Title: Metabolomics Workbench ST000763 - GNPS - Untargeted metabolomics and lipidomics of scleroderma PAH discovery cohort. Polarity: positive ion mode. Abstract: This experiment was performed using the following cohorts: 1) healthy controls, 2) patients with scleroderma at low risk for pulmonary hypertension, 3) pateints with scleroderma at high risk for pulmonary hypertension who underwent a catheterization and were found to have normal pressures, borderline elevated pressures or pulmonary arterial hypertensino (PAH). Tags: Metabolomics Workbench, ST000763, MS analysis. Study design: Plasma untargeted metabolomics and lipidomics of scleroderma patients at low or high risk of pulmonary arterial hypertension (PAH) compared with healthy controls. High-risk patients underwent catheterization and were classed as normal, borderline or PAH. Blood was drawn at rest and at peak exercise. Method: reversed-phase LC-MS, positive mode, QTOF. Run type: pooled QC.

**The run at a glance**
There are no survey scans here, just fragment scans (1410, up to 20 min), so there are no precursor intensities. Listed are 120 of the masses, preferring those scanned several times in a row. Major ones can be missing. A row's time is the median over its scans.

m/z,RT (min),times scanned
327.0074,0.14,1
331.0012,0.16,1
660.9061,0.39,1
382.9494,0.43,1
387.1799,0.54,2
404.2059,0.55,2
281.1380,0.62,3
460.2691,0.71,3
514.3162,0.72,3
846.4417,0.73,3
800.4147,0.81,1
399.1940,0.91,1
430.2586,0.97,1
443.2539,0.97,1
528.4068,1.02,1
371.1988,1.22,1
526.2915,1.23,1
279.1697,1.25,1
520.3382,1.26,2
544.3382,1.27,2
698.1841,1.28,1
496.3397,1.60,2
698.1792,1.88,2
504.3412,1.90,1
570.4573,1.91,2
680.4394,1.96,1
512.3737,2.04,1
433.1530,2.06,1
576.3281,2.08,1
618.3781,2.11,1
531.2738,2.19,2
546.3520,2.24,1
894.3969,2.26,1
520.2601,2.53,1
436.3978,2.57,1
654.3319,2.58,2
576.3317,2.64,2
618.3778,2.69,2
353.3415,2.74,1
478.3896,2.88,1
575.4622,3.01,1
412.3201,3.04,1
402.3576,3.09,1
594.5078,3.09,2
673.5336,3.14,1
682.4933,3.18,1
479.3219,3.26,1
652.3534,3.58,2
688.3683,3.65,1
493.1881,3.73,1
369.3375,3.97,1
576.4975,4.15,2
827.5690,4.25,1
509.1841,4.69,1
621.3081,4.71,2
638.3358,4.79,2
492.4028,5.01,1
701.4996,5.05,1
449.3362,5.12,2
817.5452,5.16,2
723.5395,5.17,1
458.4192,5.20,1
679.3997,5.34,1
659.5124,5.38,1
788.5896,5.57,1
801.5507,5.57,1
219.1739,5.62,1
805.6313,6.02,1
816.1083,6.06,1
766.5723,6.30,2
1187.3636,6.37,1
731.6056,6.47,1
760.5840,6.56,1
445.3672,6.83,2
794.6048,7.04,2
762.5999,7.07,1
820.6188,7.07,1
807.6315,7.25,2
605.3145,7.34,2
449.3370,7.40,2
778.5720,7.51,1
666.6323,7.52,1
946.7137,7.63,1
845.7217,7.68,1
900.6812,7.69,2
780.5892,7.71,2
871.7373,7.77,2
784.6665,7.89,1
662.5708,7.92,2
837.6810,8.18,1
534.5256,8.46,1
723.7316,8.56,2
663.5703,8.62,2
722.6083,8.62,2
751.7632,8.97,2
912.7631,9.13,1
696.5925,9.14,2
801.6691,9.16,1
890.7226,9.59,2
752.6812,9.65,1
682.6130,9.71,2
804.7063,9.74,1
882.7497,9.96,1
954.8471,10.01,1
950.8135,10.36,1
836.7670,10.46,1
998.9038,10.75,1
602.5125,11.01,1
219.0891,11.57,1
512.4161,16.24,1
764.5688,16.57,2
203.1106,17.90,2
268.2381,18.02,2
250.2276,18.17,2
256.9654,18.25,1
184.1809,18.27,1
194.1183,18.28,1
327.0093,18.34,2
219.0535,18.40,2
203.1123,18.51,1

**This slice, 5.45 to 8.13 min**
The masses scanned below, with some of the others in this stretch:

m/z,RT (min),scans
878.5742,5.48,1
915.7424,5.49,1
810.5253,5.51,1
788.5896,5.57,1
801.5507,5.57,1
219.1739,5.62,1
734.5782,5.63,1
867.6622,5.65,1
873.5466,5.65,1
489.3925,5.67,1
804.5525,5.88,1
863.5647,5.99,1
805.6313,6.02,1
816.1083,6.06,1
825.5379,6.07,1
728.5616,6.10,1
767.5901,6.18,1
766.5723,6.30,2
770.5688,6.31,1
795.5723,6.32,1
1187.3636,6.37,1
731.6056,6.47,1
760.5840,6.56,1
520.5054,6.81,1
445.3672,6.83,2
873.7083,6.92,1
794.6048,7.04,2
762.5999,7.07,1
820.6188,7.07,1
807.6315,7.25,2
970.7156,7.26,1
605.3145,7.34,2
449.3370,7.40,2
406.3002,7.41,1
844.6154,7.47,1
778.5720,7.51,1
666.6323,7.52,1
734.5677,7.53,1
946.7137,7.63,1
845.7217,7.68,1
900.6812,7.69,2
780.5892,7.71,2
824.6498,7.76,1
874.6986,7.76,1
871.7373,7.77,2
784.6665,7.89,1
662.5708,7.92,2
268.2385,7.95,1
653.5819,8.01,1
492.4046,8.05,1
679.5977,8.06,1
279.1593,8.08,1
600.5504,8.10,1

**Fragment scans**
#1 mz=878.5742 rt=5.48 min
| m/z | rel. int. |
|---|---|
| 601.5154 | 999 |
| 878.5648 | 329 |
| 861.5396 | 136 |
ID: Likely formula C45H81O13P ([M+NH4]+, ion C45H85NO13P+). Confidence 0.95. Likely class: Glycerophospholipids.

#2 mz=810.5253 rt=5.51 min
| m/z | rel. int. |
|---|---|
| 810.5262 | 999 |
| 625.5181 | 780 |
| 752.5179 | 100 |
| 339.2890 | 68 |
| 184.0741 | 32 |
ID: PS 38:5, C44H76NO10P, [M+H]+; phosphatidylserine by its class-specific fragments.
Peak formulas, by exact mass: 339.2890 C21H39O3+ | 810.5262 C44H77NO10P+ precursor

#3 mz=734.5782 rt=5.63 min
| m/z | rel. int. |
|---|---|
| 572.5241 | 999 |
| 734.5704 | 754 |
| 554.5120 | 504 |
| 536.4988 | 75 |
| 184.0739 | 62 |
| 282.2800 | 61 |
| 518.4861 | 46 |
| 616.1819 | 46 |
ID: C40H79NO10, [M+H]+: HexCer 34:0;O4 or an isomer (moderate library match). Class: hexosylceramide.
Peak formulas, by exact mass: 282.2800 C18H36NO+ | 554.5120 C34H68NO4+ | 572.5241 C34H70NO5+

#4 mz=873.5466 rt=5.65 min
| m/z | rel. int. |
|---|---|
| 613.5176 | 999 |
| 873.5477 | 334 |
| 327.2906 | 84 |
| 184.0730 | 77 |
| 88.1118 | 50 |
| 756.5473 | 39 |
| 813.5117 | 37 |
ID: Lipid PI 37:4 (C46H81O13P, [M+H]+); chains and positions are not fixed. Confidence 0.97.
Peak formulas, by exact mass: 327.2906 C20H39O3+ | 613.5176 C40H69O4+ | 873.5477 C46H82O13P+ precursor

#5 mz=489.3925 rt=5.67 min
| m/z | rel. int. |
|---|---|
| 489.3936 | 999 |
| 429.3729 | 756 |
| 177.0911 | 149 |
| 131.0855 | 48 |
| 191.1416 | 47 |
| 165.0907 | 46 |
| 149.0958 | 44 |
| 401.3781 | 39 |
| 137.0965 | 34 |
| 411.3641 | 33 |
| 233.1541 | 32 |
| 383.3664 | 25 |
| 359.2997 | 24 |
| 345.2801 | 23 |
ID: The ion is C31H53O4+. Confidence 0.98.
Peak formulas, by exact mass: 131.0855 C10H11+ | 137.0965 C9H13O+ | 149.0958 C10H13O+ | 165.0907 C10H13O2+ | 177.0911 C11H13O2+ | 233.1541 C15H21O2+ | 401.3781 C28H49O+ | 411.3641 C29H47O+ | 429.3729 C29H49O2+ | 489.3936 C31H53O4+ precursor

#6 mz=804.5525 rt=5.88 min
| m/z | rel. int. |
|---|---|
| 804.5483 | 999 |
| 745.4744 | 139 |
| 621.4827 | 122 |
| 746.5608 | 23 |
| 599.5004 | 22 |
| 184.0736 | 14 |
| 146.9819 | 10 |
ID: Likely formula C44H80NO8P ([M+Na]+, ion C44H80NNaO8P+). Confidence 0.91. Likely class: Glycerophospholipids.
Peak formulas, by exact mass: 146.9819 C2H5NaO4P+ | 745.4744 C41H71NaO8P+ | 804.5483 C44H80NNaO8P+ precursor

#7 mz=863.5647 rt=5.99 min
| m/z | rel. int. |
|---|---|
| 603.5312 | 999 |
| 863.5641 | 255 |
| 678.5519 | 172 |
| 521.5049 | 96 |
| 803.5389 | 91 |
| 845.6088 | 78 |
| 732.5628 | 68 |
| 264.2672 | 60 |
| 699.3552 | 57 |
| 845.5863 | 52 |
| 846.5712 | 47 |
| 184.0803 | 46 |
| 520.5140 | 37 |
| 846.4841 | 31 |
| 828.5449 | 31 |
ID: Tentatively the lipid PI 36:2 (C45H83O13P, [M+H]+). Another ion of the same compound would help confirm this. Confidence 0.58.

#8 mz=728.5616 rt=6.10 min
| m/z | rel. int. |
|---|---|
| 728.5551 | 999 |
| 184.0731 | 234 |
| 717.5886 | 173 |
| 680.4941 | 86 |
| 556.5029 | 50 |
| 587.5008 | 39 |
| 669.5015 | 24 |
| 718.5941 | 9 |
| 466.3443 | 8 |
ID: Precursor ion composition C41H79NO7P+; no structure assigned.
Peak formulas, by exact mass: 184.0731 C5H15NO4P+ | 587.5008 C38H67O4+ | 728.5551 C41H79NO7P+ precursor

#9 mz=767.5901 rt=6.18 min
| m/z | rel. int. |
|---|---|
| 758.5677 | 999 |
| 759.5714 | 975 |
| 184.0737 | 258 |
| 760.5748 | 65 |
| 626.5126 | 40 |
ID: Ion formula probably C45H84O7P+. Another ion of the same compound would help confirm this. Some main peaks are unassigned, so the spectrum may be mixed.

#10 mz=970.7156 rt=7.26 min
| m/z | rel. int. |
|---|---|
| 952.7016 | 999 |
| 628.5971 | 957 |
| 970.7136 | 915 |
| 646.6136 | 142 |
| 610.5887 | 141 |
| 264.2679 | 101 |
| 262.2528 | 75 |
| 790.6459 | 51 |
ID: The ion is C54H100NO13+. Confidence 0.99.
Peak formulas, by exact mass: 262.2528 C18H32N+ | 264.2679 C18H34N+ | 646.6136 C42H80NO3+ | 790.6459 C44H88NO10+ | 970.7136 C54H100NO13+ precursor

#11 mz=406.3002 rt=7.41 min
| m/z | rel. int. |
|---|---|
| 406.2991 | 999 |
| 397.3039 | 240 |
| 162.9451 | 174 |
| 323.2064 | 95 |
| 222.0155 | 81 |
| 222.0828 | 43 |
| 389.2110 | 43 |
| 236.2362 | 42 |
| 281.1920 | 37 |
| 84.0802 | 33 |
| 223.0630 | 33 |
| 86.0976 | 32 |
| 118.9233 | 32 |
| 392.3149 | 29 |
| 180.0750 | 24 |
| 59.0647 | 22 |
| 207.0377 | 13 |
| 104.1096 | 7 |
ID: Low-mass fragments fit 86.0976 C5H12N+, 84.0802 C5H10N+.

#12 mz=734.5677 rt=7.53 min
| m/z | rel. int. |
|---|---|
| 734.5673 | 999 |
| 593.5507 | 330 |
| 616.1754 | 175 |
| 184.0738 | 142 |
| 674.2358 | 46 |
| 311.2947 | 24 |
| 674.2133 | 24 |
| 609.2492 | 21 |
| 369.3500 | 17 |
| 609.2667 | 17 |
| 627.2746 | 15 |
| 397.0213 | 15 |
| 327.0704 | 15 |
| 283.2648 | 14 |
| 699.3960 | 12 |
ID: The ion is C40H81NO8P+. Confidence 0.93. Likely class: Glycerophospholipids. A better scan would help confirm this.
Peak formulas, by exact mass: 184.0738 C5H15NO4P+ | 283.2648 C18H35O2+ | 311.2947 C20H39O2+ | 369.3500 C27H45+ | 593.5507 C38H73O4+ | 734.5673 C40H81NO8P+ precursor

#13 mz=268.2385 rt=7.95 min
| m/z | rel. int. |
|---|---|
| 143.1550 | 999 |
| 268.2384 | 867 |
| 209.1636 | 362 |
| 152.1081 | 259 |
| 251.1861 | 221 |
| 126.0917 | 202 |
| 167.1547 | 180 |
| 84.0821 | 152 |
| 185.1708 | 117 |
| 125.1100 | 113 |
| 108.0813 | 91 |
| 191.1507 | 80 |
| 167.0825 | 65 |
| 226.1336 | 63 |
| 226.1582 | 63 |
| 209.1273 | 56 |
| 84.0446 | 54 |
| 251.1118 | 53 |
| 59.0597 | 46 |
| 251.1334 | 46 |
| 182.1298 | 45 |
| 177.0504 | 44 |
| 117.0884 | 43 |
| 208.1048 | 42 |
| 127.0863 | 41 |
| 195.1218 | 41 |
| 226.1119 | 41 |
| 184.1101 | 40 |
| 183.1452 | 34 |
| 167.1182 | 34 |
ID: Low-mass fragments fit 167.1547 C10H19N2+, 152.1081 C9H14NO+, 143.1550 C8H19N2+, 108.0813 C7H10N+, 84.0821 C5H10N+, 84.0446 C4H6NO+. Often a marker: 84.0821 (lysine or pipecolate immonium); isomers are possible.

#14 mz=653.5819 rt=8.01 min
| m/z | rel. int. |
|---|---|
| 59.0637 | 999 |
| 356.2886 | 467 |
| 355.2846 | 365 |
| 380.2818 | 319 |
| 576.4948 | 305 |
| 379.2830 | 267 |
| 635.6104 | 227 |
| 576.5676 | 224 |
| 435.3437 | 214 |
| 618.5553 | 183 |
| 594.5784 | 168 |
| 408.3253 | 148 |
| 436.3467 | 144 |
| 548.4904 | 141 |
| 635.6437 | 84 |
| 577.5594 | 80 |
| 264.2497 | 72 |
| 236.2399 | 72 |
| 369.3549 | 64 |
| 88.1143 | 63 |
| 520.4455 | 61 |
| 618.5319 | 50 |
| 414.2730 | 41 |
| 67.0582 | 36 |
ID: Ion formula probably C39H77N2O5+. Another ion of the same compound would help confirm this.

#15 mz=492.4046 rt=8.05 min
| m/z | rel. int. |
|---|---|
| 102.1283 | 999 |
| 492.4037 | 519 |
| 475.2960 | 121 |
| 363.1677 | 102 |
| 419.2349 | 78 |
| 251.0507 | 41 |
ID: Ion formula probably C30H54NO4+. The call may need more than this one scan. Confidence 0.65.

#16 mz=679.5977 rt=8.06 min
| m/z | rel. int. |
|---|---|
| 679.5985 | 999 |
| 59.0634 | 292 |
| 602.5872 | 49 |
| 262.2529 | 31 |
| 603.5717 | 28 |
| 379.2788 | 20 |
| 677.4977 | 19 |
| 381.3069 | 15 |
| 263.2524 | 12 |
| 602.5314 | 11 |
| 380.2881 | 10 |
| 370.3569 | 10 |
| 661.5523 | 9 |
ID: Ion formula probably C41H79N2O5+. Another ion of the same compound would help confirm this.

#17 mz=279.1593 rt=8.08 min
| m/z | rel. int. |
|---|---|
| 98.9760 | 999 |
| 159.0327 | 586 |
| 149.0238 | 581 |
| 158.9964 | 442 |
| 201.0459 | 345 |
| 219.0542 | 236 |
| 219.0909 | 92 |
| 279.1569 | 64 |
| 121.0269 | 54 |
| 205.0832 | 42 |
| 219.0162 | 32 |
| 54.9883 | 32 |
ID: Ion formula probably C16H23O4+. Possibly formed in the source. Some main peaks are unassigned, so the spectrum may be mixed.

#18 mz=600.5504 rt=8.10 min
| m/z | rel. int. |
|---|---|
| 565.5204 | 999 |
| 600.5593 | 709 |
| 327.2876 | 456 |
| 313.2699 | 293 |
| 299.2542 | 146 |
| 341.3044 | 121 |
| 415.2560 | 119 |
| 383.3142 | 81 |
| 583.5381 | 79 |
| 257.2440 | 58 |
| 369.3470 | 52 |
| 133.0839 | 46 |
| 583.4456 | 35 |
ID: Ion formula probably C36H74NO5+.
Peak formulas, by exact mass: 341.3044 C21H41O3+ | 565.5204 C36H69O4+ | 600.5593 C36H74NO5+ precursor

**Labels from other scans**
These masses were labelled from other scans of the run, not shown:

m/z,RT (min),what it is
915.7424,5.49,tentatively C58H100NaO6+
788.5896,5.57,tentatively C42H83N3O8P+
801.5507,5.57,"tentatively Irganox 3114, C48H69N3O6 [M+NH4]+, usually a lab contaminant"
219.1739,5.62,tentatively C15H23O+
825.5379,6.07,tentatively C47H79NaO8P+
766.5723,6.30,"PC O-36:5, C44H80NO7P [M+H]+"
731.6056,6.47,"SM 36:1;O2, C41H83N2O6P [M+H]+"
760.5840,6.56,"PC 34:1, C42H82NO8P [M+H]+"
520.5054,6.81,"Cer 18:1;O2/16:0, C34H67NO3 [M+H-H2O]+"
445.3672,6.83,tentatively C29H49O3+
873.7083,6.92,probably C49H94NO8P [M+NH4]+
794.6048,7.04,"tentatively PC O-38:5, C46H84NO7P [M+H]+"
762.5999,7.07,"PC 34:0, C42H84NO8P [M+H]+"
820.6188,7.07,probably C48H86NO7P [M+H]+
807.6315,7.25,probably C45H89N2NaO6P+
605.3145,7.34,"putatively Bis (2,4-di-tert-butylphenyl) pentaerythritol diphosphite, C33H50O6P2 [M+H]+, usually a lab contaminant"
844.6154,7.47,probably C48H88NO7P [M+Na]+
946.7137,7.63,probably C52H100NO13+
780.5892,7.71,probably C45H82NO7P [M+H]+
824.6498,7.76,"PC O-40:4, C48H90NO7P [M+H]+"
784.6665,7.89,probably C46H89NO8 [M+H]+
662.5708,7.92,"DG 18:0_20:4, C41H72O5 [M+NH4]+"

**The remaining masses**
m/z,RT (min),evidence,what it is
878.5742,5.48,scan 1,probably C45H81O13P [M+NH4]+
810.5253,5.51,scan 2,"PS 38:5, C44H76NO10P [M+H]+"
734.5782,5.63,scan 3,"tentatively HexCer 34:0;O4 or an isomer, C40H79NO10 [M+H]+"
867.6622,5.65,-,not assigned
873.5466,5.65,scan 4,"PI 37:4, C46H81O13P [M+H]+"
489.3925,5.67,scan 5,C31H53O4+
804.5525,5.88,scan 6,probably C44H80NO8P [M+Na]+
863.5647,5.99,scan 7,"tentatively PI 36:2, C45H83O13P [M+H]+"
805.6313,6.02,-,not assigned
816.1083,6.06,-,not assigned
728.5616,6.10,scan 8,C41H79NO7P+
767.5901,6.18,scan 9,tentatively C45H84O7P+ (the spectrum may be mixed)
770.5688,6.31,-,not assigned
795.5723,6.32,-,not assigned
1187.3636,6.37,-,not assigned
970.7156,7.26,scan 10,C54H100NO13+
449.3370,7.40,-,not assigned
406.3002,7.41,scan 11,not assigned
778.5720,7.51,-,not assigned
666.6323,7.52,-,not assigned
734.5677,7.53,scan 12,probably C40H81NO8P+
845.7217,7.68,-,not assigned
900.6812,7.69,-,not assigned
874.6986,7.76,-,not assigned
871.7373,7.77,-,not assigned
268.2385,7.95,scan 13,not assigned
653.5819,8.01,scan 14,tentatively C39H77N2O5+
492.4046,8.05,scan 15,tentatively C30H54NO4+
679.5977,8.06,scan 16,tentatively C41H79N2O5+
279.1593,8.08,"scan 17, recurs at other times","tentatively C16H23O4+ (the spectrum may be mixed) (perhaps background, or a peak's tail)"
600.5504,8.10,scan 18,tentatively C36H74NO5+